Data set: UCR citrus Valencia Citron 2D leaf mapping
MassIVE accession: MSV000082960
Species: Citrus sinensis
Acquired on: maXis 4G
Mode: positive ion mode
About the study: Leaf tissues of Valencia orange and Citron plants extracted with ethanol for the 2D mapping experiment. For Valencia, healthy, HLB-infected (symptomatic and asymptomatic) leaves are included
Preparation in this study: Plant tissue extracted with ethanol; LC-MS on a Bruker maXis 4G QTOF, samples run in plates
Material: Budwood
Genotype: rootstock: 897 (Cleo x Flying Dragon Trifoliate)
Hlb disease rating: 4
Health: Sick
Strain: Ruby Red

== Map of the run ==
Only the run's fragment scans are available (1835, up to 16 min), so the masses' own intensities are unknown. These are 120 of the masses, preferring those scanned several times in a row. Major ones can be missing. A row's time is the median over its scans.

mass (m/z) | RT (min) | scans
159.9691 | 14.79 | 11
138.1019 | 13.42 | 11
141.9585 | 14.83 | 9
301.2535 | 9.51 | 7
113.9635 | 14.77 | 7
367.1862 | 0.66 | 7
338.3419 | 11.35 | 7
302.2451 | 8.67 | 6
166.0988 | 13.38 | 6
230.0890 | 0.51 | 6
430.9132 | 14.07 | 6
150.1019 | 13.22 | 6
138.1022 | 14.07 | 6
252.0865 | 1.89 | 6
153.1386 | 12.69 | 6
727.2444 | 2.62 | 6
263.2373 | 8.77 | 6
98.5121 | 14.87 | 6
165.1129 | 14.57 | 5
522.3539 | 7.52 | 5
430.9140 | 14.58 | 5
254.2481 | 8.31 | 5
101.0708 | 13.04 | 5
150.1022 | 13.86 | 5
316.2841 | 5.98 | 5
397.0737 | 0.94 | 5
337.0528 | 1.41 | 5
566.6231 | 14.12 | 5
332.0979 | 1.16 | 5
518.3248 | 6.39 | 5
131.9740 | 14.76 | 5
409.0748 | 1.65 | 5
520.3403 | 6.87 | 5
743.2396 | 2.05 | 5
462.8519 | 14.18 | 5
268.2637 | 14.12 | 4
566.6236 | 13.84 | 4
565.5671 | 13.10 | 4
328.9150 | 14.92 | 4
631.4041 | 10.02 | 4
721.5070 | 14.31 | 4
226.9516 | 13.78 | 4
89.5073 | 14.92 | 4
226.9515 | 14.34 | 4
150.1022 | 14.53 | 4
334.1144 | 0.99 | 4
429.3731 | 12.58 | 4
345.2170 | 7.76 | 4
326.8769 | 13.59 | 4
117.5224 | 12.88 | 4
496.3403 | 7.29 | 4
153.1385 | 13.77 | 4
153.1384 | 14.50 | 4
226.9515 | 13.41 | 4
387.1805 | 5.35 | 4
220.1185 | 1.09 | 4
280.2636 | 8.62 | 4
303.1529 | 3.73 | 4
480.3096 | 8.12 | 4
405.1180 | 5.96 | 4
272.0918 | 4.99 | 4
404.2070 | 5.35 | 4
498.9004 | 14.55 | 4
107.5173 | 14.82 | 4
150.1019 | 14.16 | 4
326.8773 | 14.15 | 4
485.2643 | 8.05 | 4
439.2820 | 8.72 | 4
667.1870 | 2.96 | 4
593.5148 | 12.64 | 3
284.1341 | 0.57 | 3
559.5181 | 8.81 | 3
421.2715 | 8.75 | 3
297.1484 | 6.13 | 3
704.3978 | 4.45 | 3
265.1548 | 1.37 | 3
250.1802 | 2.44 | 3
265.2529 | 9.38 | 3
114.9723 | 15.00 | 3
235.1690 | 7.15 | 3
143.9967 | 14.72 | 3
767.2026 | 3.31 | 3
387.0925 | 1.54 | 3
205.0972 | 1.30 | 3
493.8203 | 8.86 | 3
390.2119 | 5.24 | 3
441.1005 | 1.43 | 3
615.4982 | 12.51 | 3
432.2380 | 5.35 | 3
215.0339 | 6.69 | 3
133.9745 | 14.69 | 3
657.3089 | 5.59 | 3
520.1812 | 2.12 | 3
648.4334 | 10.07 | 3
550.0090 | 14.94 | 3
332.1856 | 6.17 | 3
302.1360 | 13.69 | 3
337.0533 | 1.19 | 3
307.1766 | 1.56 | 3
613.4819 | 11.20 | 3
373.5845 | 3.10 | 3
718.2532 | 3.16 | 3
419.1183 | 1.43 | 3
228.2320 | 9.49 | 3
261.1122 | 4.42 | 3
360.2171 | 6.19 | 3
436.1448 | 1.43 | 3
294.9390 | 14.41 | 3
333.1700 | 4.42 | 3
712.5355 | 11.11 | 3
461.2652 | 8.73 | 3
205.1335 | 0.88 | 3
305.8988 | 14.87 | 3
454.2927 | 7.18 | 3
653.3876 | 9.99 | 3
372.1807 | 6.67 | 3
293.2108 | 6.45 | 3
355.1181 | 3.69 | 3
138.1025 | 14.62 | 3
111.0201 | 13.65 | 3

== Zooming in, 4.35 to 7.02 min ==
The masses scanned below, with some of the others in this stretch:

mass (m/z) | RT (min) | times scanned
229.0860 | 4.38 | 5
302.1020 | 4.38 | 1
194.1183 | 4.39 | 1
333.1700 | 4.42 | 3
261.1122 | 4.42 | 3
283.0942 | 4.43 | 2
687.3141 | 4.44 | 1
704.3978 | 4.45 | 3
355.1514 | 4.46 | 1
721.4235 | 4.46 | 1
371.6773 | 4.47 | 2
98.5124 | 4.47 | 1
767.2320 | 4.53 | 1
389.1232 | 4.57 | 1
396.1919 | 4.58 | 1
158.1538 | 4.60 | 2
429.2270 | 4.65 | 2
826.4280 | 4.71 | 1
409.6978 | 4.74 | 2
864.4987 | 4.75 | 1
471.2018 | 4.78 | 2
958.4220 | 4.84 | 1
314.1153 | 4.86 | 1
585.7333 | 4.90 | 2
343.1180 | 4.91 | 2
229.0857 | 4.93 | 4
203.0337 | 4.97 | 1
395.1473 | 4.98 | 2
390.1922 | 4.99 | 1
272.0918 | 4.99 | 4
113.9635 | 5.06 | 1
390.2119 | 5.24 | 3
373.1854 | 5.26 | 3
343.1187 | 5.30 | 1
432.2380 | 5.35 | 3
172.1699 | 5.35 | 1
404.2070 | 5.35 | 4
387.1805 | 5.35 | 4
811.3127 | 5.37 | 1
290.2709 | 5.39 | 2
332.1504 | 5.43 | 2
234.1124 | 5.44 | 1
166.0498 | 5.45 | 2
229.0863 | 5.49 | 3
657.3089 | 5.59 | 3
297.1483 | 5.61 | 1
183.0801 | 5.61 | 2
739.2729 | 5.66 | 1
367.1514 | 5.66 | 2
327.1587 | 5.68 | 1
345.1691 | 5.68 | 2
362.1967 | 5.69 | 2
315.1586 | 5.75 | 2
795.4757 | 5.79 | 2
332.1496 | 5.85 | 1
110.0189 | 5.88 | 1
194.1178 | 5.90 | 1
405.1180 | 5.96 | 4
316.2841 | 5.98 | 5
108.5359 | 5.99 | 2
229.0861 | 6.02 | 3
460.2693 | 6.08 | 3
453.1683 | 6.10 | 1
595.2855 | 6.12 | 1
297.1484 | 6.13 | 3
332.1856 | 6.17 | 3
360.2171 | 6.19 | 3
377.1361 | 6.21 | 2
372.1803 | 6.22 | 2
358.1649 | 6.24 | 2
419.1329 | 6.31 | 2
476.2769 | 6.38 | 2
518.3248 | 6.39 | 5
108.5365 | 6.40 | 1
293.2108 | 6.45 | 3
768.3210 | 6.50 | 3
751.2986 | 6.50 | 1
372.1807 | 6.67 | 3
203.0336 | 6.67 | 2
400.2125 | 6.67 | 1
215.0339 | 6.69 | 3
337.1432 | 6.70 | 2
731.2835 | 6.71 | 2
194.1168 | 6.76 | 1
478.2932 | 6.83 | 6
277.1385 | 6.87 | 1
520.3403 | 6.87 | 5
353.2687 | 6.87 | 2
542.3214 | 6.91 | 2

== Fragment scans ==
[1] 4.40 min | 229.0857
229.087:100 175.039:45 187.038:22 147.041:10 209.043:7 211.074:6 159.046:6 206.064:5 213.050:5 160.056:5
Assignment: Ion formula C14H13O3+; adduct and structure open. Estimated probability 1.00. Likely class: Coumarins and derivatives.
Possible structures (probability):
- Marmesin, CC(C)(O)C1Cc2cc3ccc(=O)oc3cc2O1 as [M+H-H2O]+, p=0.16
- 2,2-dimethylpyrano[3,2-c]chromen-5-one, CC1(C)C=Cc2c(c3ccccc3oc2=O)O1 as [M+H]+, p=0.06
- CC1(C)Oc2ccc3ccc(=O)oc3c2CC1O as [M+H-H2O]+, p=0.05
- angenomalin, C=C(C)C1Cc2c(ccc3ccc(=O)oc23)O1 as [M+H]+, p=0.04
- not listed, p=0.69
Fragment ions:
- m/z 175.039 C10H7O3+ loss of C4H6
- m/z 187.038 C11H7O3+ loss of C3H6
- m/z 211.074 C14H11O2+ loss of H2O
- m/z 229.087 precursor

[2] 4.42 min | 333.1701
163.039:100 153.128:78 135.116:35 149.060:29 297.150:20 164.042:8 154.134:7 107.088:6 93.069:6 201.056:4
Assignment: Ion formula C19H25O5+; adduct and structure open. This ion alone may not settle the call. Estimated probability 0.92.
Fragment ions:
- m/z 149.060 C9H9O2+
- m/z 153.128 C10H17O+
- m/z 163.039 C9H7O3+

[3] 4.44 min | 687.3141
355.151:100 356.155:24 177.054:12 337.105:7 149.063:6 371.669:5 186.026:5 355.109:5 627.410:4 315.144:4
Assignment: Tentative composition C38H48NaO10+. Estimated probability 0.59.
Fragment ions:
- m/z 177.054 C10H9O3+
- m/z 315.144 C15H23O7+
- m/z 337.105 C18H18NaO5+
- m/z 355.151 C19H24NaO5+

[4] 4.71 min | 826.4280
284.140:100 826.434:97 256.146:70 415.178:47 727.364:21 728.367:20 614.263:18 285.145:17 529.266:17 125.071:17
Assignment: Fragments with one fitting formula: 125.071 C6H9N2O+.

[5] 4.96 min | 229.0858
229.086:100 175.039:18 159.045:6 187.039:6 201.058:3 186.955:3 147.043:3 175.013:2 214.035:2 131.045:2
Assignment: Ion formula C14H13O3+; adduct and structure open. Estimated probability 1.00. Likely class: Coumarins and derivatives.
Possible structures (probability):
- Marmesin, CC(C)(O)C1Cc2cc3ccc(=O)oc3cc2O1 as [M+H-H2O]+, p=0.26
- CC1(C)Oc2ccc3ccc(=O)oc3c2CC1O as [M+H-H2O]+, p=0.09
- Aegelinol, CC1(C)Oc2cc3oc(=O)ccc3cc2CC1O as [M+H-H2O]+, p=0.04
- angenomalin, C=C(C)C1Cc2c(ccc3ccc(=O)oc23)O1 as [M+H]+, p=0.04
- 2-prop-1-en-2-yl-2,3-dihydrofuro[2,3-g]chromen-6-one, C=C(C)C1Cc2cc3oc(=O)ccc3cc2O1 as [M+H]+, p=0.04
- not listed, p=0.53
Fragment ions:
- m/z 147.043 C9H7O2+ loss of C5H6O
- m/z 159.045 C10H7O2+ loss of C4H6O
- m/z 175.039 C10H7O3+ loss of C4H6
- m/z 187.039 C11H7O3+ loss of C3H6
- m/z 229.086 precursor

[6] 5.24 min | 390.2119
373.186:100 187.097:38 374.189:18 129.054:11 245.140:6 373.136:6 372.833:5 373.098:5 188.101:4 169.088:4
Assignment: Ion C18H32NO8+, likely [M+NH4]+ of C18H28O8; structure open. Estimated probability 0.96.
Possible structures for C18H28O8 [M+NH4]+ (probability):
- O=C1CCCCC(=O)OCCCOC(=O)CCCCC(=O)OCCCO1 (in silico), p=0.09
- CC1COC(=O)CCCCC(=O)OC(C)COC(=O)CCCCC(=O)O1 (in silico), p=0.05
- CC1COC(=O)CCCCC(=O)OCC(C)OC(=O)CCCCC(=O)O1 (in silico), p=0.03
- not listed, p=0.83
Fragment ions:
- m/z 129.054 C6H9O3+
- m/z 187.097 C9H15O4+
- m/z 373.186 C18H29O8+ loss of NH3

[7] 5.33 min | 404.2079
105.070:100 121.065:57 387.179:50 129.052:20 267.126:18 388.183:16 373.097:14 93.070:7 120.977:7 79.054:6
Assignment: Ion C22H30NO6+, likely [M+NH4]+ of C22H26O6; structure open. Estimated probability 0.92.
Possible structures for C22H26O6 [M+NH4]+ (probability):
- Cc1ccc(C2OC3COC(c4ccc(C)cc4)OC3C(C(O)CO)O2)cc1, p=0.47
- CC1(c2ccccc2)OC2COC(C)(c3ccccc3)OC2C(C(O)CO)O1, p=0.05
- Cc1ccc(C2OCC(C3OC(c4ccc(C)cc4)OC3C(O)CO)O2)cc1, p=0.05
- Cc1ccc(C2OCC(C(O)C(O)C3COC(c4ccc(C)cc4)O3)O2)cc1, p=0.04
- Cc1ccccc1C1OC2COC(c3ccccc3C)OC2C(C(O)CO)O1, p=0.03
- not listed, p=0.36
Fragment ions:
- m/z 79.054 C6H7+
- m/z 93.070 C7H9+
- m/z 105.070 C8H9+
- m/z 121.065 C8H9O+
- m/z 267.126 C17H17NO2+•
- m/z 387.179 C22H27O6+ loss of NH3

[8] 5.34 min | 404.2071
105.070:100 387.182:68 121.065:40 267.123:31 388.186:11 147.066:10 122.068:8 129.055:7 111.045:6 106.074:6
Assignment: Ion C22H30NO6+, likely [M+NH4]+ of C22H26O6; structure open. Estimated probability 0.97.
Possible structures for C22H26O6 [M+NH4]+ (probability):
- Cc1ccc(C2OC3COC(c4ccc(C)cc4)OC3C(C(O)CO)O2)cc1, p=0.47
- Cc1cccc(C2OC3COC(c4cccc(C)c4)OC3C(C(O)CO)O2)c1, p=0.06
- Cc1ccccc1C1OC2COC(c3ccccc3C)OC2C(C(O)CO)O1, p=0.05
- Cc1ccc(C2OCC(C3OC(c4ccc(C)cc4)OC3C(O)CO)O2)cc1, p=0.04
- not listed, p=0.38
Fragment ions:
- m/z 105.070 C8H9+
- m/z 111.045 C6H7O2+
- m/z 121.065 C8H9O+
- m/z 129.055 C6H9O3+
- m/z 267.123 C14H19O5+

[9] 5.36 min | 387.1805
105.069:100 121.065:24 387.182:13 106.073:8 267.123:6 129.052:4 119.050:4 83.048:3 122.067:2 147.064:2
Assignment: Appears at about the same time as scan 7, and the two masses fit one molecule, C22H26O6, as [M+NH4]+ there and [M+H]+ here. So this ion is probably C22H27O6+.
Possible structures for C22H26O6 [M+H]+ (probability):
- Cc1ccc(C2OC3COC(c4ccc(C)cc4)OC3C(C(O)CO)O2)cc1, p=0.51
- Cc1ccc(C2OCC(C3OC(c4ccc(C)cc4)OC3C(O)CO)O2)cc1, p=0.05
- Cc1ccc(C2OCC(C(O)C(O)C3COC(c4ccc(C)cc4)O3)O2)cc1, p=0.04
- not listed, p=0.40
Fragment ions:
- m/z 105.069 C8H9+
- m/z 121.065 C8H9O+
- m/z 267.123 C14H19O5+
- m/z 387.182 precursor

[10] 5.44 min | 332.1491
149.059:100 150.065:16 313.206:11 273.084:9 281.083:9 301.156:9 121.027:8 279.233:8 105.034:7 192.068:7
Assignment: Ion formula C18H22NO5+; adduct and structure open. Estimated probability 0.93.
Fragment ions:
- m/z 105.034 C7H5O+
- m/z 121.027 C7H5O2+
- m/z 149.059 C9H9O2+

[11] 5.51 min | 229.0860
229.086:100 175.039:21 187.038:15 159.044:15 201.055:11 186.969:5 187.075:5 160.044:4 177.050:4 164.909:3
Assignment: Ion formula C14H13O3+; adduct and structure open. Estimated probability 0.99.
Possible structures for C14H12O3 [M+H]+ (probability):
- O=c1c2c(oc3ccccc13)OC1CCC2C1, p=0.10
- 2,3-dimethyl-2H-pyrano[3,2-c]chromen-5-one, CC1=Cc2c(c3ccccc3oc2=O)OC1C, p=0.05
- 2,2-dimethylpyrano[3,2-c]chromen-5-one, CC1(C)C=Cc2c(c3ccccc3oc2=O)O1, p=0.03
- not listed, p=0.82
Fragment ions:
- m/z 159.044 C10H7O2+ loss of C4H6O
- m/z 175.039 C10H7O3+ loss of C4H6
- m/z 187.038 C11H7O3+ loss of C3H6
- m/z 187.075 C12H11O2+ loss of C2H2O
- m/z 201.055 C12H9O3+ loss of C2H4
- m/z 229.086 precursor

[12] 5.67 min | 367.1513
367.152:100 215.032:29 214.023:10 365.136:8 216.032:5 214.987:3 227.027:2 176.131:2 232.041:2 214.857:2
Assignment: Ion C20H24NaO5+, likely [M+Na]+ of C20H24O5; structure open. Estimated probability 0.82.
Fragment ions:
- m/z 214.023 C10H7NaO4+•
- m/z 215.032 C10H8NaO4+
- m/z 367.152 precursor

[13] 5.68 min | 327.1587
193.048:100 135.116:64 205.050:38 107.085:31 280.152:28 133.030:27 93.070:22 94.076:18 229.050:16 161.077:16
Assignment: Ion C20H23O4+, likely [M+H]+ of C20H22O4; structure open.

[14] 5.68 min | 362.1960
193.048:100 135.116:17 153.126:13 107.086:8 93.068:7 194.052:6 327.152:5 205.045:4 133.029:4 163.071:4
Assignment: Elutes with scan 12, and the two masses fit one molecule, C20H24O5, as [M+Na]+ there and [M+NH4]+ here. That would make the ion C20H28NO5+.
Fragment ions:
- m/z 107.086 C8H11+
- m/z 135.116 C10H15+
- m/z 193.048 C10H9O4+

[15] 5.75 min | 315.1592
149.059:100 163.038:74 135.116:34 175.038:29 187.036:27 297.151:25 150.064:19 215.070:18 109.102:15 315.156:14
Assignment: Ion C19H23O4+, likely [M+H]+ of C19H22O4; structure open. Estimated probability 0.82.
Possible structures (probability):
- Marmin, CC(=CCOc1ccc2ccc(=O)oc2c1)CCC(O)C(C)(C)O as [M+H-H2O]+, p=0.11
- Anisocoumarin h, CC(C)=CC(O)CC(C)=CCOc1ccc2ccc(=O)oc2c1 as [M+H]+, p=0.05
- 7-(4-hydroxy-3,7-dimethylocta-2,6-dienoxy)chromen-2-one, CC(C)=CCC(O)C(C)=CCOc1ccc2ccc(=O)oc2c1 as [M+H]+, p=0.03
- not listed, p=0.81
Fragment ions:
- m/z 135.116 C10H15+
- m/z 149.059 C9H9O2+
- m/z 163.038 C9H7O3+
- m/z 175.038 C10H7O3+
- m/z 215.070 C13H11O3+
- m/z 315.156 precursor

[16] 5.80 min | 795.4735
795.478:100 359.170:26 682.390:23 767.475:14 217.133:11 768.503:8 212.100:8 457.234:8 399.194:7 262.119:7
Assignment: [M+H]+ of C41H62N8O8; probably CC(C)CC1N=C(O)C(CC(C)C)N=C(O)C(CC(C)C)N=C(O)CN=C(O)CN=C(O)C(Cc2ccccc2)N=C(O)C2CCCN2C(=O)C2CCCN2C1=O or a near isomer. A better scan would help confirm this. Estimated probability 0.78.
Fragment ions:
- m/z 217.133 C13H17N2O+
- m/z 262.119 C13H16N3O3+
- m/z 682.390 C35H52N7O7+
- m/z 795.478 precursor

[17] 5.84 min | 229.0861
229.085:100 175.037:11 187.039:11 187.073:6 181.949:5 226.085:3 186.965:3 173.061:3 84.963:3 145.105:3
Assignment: Tentative composition C14H13O3+.

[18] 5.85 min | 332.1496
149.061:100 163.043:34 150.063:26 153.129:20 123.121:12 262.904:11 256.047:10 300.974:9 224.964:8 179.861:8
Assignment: Tentative composition C18H22NO5+. A better scan would help confirm this. Much of the strong signal is not assigned to this ion.

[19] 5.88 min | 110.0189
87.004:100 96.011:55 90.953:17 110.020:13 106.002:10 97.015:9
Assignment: Reads as inorganic or metal-containing ion. A better scan would help confirm this. Estimated probability 0.79.

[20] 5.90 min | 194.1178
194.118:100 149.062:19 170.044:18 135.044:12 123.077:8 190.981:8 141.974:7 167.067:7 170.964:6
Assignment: Tentative composition C11H16NO2+.

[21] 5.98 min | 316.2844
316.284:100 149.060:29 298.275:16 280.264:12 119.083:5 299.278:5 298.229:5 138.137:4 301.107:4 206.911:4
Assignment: Ion C18H38NO3+, likely [M+H]+ of C18H37NO3; structure open.

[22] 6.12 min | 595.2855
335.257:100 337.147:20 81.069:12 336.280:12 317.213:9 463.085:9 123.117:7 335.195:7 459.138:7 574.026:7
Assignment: Fragments with one fitting formula: 123.117 C9H15+.

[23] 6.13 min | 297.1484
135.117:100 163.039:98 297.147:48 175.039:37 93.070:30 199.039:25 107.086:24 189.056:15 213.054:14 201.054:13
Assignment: Ion formula C19H21O3+; adduct and structure open. Estimated probability 1.00. Likely class: Prenol lipids.
Fragment ions:
- m/z 93.070 C7H9+
- m/z 107.086 C8H11+
- m/z 135.117 C10H15+
- m/z 163.039 C9H7O3+
- m/z 175.039 C10H7O3+
- m/z 199.039 C12H7O3+ loss of C7H14
- m/z 201.054 C12H9O3+ loss of C7H12
- m/z 213.054 C13H9O3+ loss of C6H12
- m/z 297.147 precursor

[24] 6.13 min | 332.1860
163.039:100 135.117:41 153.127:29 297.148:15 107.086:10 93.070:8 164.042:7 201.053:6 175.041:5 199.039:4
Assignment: Ion C19H26NO4+, likely [M+NH4]+ of C19H22O4; structure open. Estimated probability 0.99.
Possible structures for C19H22O4 [M+NH4]+ (probability):
- CC(=CCOc1ccc2ccc(=O)oc2c1)CCC1OC1(C)C, p=0.10
- C=C(C)C(O)CCC(C)=CCOc1ccc2ccc(=O)oc2c1, p=0.03
- not listed, p=0.87
Fragment ions:
- m/z 93.070 C7H9+
- m/z 107.086 C8H11+
- m/z 135.117 C10H15+
- m/z 153.127 C10H17O+
- m/z 163.039 C9H7O3+
- m/z 297.148 C19H21O3+ loss of H2O + NH3

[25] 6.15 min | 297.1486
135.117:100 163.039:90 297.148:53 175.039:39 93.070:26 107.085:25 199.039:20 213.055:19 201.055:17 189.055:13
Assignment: Appears at about the same time as scan 24, and the two masses fit one molecule, C19H22O4, as [M+NH4]+ there and [M+H-H2O]+ here. The ion is then C19H21O3+.
Fragment ions:
- m/z 93.070 C7H9+
- m/z 107.085 C8H11+
- m/z 135.117 C10H15+
- m/z 163.039 C9H7O3+
- m/z 175.039 C10H7O3+
- m/z 189.055 C11H9O3+
- m/z 199.039 C12H7O3+ loss of C7H14
- m/z 201.055 C12H9O3+ loss of C7H12
- m/z 213.055 C13H9O3+ loss of C6H12
- m/z 297.148 precursor

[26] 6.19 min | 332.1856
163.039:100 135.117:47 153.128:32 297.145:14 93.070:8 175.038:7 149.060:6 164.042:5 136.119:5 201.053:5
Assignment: Ion C19H26NO4+, likely [M+NH4]+ of C19H22O4; structure open. Estimated probability 0.99.
Possible structures for C19H22O4 [M+NH4]+ (probability):
- CC(=CCOc1ccc2ccc(=O)oc2c1)CCC1OC1(C)C, p=0.10
- C=C(C)C(O)CCC(C)=CCOc1ccc2ccc(=O)oc2c1, p=0.03
- not listed, p=0.87
Fragment ions:
- m/z 93.070 C7H9+
- m/z 135.117 C10H15+
- m/z 149.060 C9H9O2+
- m/z 153.128 C10H17O+
- m/z 163.039 C9H7O3+
- m/z 175.038 C10H7O3+

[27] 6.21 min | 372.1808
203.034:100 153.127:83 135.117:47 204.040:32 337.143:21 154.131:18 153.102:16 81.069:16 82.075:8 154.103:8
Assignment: Ion C21H26NO5+, likely [M+NH4]+ of C21H22O5; structure open. Estimated probability 0.98. Likely class: Coumarins and derivatives.
Possible structures for C21H22O5 [M+NH4]+ (probability):
- Lansiumarin C, C=C(C)C(O)CCC(C)=CCOc1c2occc2cc2ccc(=O)oc12, p=0.21
- Epoxybergamottin, CC(=CCOc1c2ccoc2cc2oc(=O)ccc12)CCC1OC1(C)C, p=0.08
- CC(=CCOc1c2occc2cc2ccc(=O)oc12)CC=CC(C)(C)O, p=0.05
- CC(=CCOc1c2occc2cc2ccc(=O)oc12)CCCC1(C)CO1, p=0.03
- not listed, p=0.63
Fragment ions:
- m/z 135.117 C10H15+
- m/z 153.127 C10H17O+
- m/z 203.034 C11H7O4+
- m/z 337.143 C21H21O4+ loss of H2O + NH3

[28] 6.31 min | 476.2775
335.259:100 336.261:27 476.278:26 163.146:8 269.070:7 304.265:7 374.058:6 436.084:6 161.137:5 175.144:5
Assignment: Lipid: LPE 18:3 (C23H42NO7P, [M+H]+). The chain is known only by its carbons and double bonds.
Fragment ions:
- m/z 335.259 C21H35O3+
- m/z 476.278 precursor

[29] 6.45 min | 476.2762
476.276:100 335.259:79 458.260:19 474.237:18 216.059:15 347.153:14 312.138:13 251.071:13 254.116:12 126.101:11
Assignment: [M+H]+ of LPE 18:3, C23H42NO7P (rule-based lipid annotation). The chain is known only by its carbons and double bonds.
Fragment ions:
- m/z 254.116 C9H21NO5P+
- m/z 335.259 C21H35O3+
- m/z 476.276 precursor

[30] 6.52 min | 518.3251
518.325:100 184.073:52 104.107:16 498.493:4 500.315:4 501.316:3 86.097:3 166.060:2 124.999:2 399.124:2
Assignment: Fragments are those of a lysophosphatidylcholine. Mass fits LPC 18:3, C26H48NO7P, as [M+H]+. Double-bond position and branching are not determined.
Fragment ions:
- m/z 86.097 C5H12N+
- m/z 104.107 C5H14NO+
- m/z 184.073 C5H15NO4P+
- m/z 500.315 C26H47NO6P+ loss of H2O
- m/z 518.325 precursor

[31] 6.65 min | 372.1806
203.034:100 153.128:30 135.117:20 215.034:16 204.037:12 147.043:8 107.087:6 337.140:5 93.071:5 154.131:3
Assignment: Ion C21H26NO5+, likely [M+NH4]+ of C21H22O5; structure open. Estimated probability 0.99. Likely class: Coumarins and derivatives.
Possible structures for C21H22O5 [M+NH4]+ (probability):
- Epoxybergamottin, CC(=CCOc1c2ccoc2cc2oc(=O)ccc12)CCC1OC1(C)C, p=0.17
- not listed, p=0.83
Fragment ions:
- m/z 135.117 C10H15+
- m/z 153.128 C10H17O+
- m/z 203.034 C11H7O4+
- m/z 215.034 C12H7O4+

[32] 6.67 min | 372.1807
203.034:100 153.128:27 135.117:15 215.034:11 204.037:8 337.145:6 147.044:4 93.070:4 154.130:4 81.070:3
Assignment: Ion C21H26NO5+, likely [M+NH4]+ of C21H22O5; structure open. Estimated probability 0.99. Likely class: Coumarins and derivatives.
Possible structures for C21H22O5 [M+NH4]+ (probability):
- Epoxybergamottin, CC(=CCOc1c2ccoc2cc2oc(=O)ccc12)CCC1OC1(C)C, p=0.17
- not listed, p=0.83
Fragment ions:
- m/z 135.117 C10H15+
- m/z 147.044 C9H7O2+
- m/z 153.128 C10H17O+
- m/z 203.034 C11H7O4+
- m/z 215.034 C12H7O4+

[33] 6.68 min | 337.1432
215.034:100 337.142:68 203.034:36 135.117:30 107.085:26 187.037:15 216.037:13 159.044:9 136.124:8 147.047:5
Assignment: Appears at about the same time as scan 31, and the two masses fit one molecule, C21H22O5, as [M+NH4]+ there and [M+H-H2O]+ here. The ion is then C21H21O4+.
Fragment ions:
- m/z 107.085 C8H11+
- m/z 135.117 C10H15+
- m/z 159.044 C10H7O2+
- m/z 203.034 C11H7O4+
- m/z 215.034 C12H7O4+
- m/z 337.142 precursor

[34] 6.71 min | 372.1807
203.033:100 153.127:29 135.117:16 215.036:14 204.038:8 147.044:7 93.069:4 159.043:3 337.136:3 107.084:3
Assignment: Ion C21H26NO5+, likely [M+NH4]+ of C21H22O5; structure open. Estimated probability 0.99.
Possible structures for C21H22O5 [M+NH4]+ (probability):
- Epoxybergamottin, CC(=CCOc1c2ccoc2cc2oc(=O)ccc12)CCC1OC1(C)C, p=0.17
- not listed, p=0.83
Fragment ions:
- m/z 135.117 C10H15+
- m/z 147.044 C9H7O2+
- m/z 153.127 C10H17O+
- m/z 203.033 C11H7O4+

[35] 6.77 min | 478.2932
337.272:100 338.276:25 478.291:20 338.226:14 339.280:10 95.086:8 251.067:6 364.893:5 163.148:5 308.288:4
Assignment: [M+H]+ of LPE 18:2, C23H44NO7P (rule-based lipid annotation). Double-bond position and branching are not determined.
Fragment ions:
- m/z 95.086 C7H11+
- m/z 163.148 C12H19+
- m/z 251.067 C9H16O6P+
- m/z 337.272 C21H37O3+
- m/z 478.291 precursor

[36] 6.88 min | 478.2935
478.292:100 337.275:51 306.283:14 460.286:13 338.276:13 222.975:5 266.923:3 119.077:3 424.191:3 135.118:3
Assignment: lysophosphatidylethanolamine; LPE 18:2; C23H44NO7P; [M+H]+. The chain is known only by its carbons and double bonds.
Fragment ions:
- m/z 337.275 C21H37O3+
- m/z 478.292 precursor

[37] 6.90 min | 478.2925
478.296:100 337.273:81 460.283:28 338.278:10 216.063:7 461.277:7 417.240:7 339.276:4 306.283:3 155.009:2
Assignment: LPE 18:2, C23H44NO7P, [M+H]+; lysophosphatidylethanolamine by its class-specific fragments.
Fragment ions:
- m/z 216.063 C5H15NO6P+
- m/z 337.273 C21H37O3+
- m/z 417.240 C21H38O6P+ loss of C2H7NO
- m/z 460.283 C23H43NO6P+ loss of H2O
- m/z 478.296 precursor

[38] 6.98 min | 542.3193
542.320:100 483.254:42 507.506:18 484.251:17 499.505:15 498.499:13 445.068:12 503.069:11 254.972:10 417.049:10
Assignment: Tentative composition C26H50NNaO7P+. This ion alone may not settle the call. Much of the strong signal is not assigned to this ion.

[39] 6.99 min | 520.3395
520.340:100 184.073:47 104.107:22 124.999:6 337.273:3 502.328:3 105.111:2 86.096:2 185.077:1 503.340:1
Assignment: lysophosphatidylcholine; LPC 18:2; C26H50NO7P; [M+H]+.
Fragment ions:
- m/z 86.096 C5H12N+
- m/z 104.107 C5H14NO+
- m/z 124.999 C2H6O4P+
- m/z 184.073 C5H15NO4P+
- m/z 337.273 C21H37O3+
- m/z 502.328 C26H49NO6P+ loss of H2O
- m/z 520.340 precursor

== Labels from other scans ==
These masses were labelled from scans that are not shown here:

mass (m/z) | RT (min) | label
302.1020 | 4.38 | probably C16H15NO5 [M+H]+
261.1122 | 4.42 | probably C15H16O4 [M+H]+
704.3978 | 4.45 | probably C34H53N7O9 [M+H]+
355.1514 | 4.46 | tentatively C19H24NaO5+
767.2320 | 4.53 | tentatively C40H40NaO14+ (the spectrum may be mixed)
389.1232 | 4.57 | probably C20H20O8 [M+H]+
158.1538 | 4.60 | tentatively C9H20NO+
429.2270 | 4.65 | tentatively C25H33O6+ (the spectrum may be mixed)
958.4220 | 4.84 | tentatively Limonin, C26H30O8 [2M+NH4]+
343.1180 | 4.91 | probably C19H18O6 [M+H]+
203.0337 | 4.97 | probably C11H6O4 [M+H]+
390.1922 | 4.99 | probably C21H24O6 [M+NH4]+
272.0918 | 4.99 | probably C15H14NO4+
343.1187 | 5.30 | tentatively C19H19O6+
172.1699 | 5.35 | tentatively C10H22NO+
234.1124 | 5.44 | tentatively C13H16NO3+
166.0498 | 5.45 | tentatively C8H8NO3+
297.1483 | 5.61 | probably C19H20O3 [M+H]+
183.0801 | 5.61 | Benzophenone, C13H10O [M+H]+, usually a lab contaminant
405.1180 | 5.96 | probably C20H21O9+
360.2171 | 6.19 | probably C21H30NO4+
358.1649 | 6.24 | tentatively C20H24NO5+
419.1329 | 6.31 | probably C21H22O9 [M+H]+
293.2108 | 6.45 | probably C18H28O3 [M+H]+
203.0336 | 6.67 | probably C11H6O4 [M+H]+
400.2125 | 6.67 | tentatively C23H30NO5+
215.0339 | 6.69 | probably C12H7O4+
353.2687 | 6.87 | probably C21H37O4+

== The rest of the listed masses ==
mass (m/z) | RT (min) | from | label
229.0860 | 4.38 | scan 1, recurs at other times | C14H13O3+ (perhaps background, or a peak's tail)
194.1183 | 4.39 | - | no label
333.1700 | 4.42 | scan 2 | probably C19H25O5+
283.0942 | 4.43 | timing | probably [M+Na]+ of the molecule that gives 261.1122 (C15H16O4)
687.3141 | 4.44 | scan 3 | tentatively C38H48NaO10+
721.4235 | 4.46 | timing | probably [M+NH4]+ of the molecule that gives 704.3978 (C34H53N7O9)
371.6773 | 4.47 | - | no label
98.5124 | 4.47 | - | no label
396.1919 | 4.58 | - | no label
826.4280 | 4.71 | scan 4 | no label
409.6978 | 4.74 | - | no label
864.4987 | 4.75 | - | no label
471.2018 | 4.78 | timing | probably [M+H]+ of the molecule that gives 958.4220 (tentatively Limonin)
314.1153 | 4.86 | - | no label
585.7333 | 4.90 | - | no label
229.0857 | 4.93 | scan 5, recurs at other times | C14H13O3+ (perhaps background, or a peak's tail)
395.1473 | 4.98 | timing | probably [M+Na]+ of the molecule that gives 390.1922 (C21H24O6)
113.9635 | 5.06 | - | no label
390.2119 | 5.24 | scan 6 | probably C18H28O8 [M+NH4]+
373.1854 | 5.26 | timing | probably [M+H]+ of the molecule that gives 390.2119 (C18H28O8)
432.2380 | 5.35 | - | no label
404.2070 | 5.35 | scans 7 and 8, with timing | probably [M+NH4]+ of the molecule that gives 387.1805 (C22H26O6)
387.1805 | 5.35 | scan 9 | probably C22H26O6 [M+H]+
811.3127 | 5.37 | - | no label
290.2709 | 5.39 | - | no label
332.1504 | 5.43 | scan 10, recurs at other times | C18H22NO5+ (perhaps background, or a peak's tail)
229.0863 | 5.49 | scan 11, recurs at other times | C14H13O3+ (perhaps background, or a peak's tail)
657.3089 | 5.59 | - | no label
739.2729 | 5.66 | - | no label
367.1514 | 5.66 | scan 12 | probably C20H24O5 [M+Na]+
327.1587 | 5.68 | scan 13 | probably C20H22O4 [M+H]+
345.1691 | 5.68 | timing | probably [M+H]+ of the molecule that gives 367.1514 (C20H24O5)
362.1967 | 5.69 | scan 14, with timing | probably [M+NH4]+ of the molecule that gives 367.1514 (C20H24O5)
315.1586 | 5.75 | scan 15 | probably C19H22O4 [M+H]+
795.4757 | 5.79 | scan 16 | likely CC(C)CC1N=C(O)C(CC(C)C)N=C(O)C(CC(C)C)N=C(O)CN=C(O)CN=C(O)C(Cc2ccccc2)N=C(O)C2CCCN2C(=O)C2CCCN2C1=O or an isomer, C41H62N8O8 [M+H]+
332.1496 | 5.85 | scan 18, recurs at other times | tentatively C18H22NO5+ (the spectrum may be mixed) (perhaps background, or a peak's tail)
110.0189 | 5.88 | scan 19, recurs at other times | probably an inorganic or metal-containing ion (perhaps background, or a peak's tail)
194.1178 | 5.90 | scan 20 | tentatively C11H16NO2+
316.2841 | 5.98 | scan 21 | probably C18H37NO3 [M+H]+
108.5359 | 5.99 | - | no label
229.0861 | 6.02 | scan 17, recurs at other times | tentatively C14H13O3+ (perhaps background, or a peak's tail)
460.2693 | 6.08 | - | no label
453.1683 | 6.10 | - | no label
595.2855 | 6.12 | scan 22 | no label
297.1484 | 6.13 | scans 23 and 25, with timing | probably [M+H-H2O]+ of the molecule that gives 332.1856 (C19H22O4)
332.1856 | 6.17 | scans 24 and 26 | probably C19H22O4 [M+NH4]+
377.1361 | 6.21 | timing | probably [M+Na]+ of the molecule that gives 372.1803 (C21H22O5)
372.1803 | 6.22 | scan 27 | probably C21H22O5 [M+NH4]+
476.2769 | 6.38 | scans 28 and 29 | LPE 18:3, C23H42NO7P [M+H]+
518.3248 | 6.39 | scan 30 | LPC 18:3, C26H48NO7P [M+H]+
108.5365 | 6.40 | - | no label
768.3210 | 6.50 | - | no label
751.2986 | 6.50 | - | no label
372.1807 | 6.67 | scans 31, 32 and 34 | probably C21H22O5 [M+NH4]+
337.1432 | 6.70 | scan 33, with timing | probably [M+H-H2O]+ of the molecule that gives 372.1807 (C21H22O5)
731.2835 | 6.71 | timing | probably [2M+Na]+ of the molecule that gives 372.1807 (C21H22O5)
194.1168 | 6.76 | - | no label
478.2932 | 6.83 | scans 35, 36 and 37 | LPE 18:2, C23H44NO7P [M+H]+
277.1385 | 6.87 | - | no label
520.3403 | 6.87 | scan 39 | LPC 18:2, C26H50NO7P [M+H]+
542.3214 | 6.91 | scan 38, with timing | probably [M+Na]+ of the molecule that gives 520.3403 (LPC 18:2)

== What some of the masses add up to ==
- At 4.42 min, 2 masses probably come from one molecule, C15H16O4: 261.1122 [M+H]+ and 283.0942 [M+Na]+.
- At 4.45 min, 2 masses probably come from one molecule, C34H53N7O9: 704.3978 [M+H]+ and 721.4235 [M+NH4]+.
- At 4.84 min, 2 masses probably come from one molecule, tentatively Limonin (C26H30O8): 958.4220 [2M+NH4]+ and 471.2018 [M+H]+.
- At 4.99 min, 2 masses probably come from one molecule, C21H24O6: 390.1922 [M+NH4]+ and 395.1473 [M+Na]+.
- At 5.24 min, 2 masses probably come from one molecule, C18H28O8: 390.2119 [M+NH4]+ and 373.1854 [M+H]+.
- At 5.35 min, 2 masses probably come from one molecule, C22H26O6: 387.1805 [M+H]+ and 404.2070 [M+NH4]+.
- At 5.66 min, 3 masses probably come from one molecule, C20H24O5: 367.1514 [M+Na]+, 345.1691 [M+H]+ and 362.1967 [M+NH4]+.
- At 6.17 min, 2 masses probably come from one molecule, C19H22O4: 332.1856 [M+NH4]+ and 297.1484 [M+H-H2O]+.
- At 6.22 min, 2 masses probably come from one molecule, C21H22O5: 372.1803 [M+NH4]+ and 377.1361 [M+Na]+.
- At 6.67 min, 3 masses probably come from one molecule, C21H22O5: 372.1807 [M+NH4]+, 337.1432 [M+H-H2O]+ and 731.2835 [2M+Na]+.
- At 6.87 min, 2 masses probably come from one molecule, LPC 18:2 (C26H50NO7P): 520.3403 [M+H]+ and 542.3214 [M+Na]+.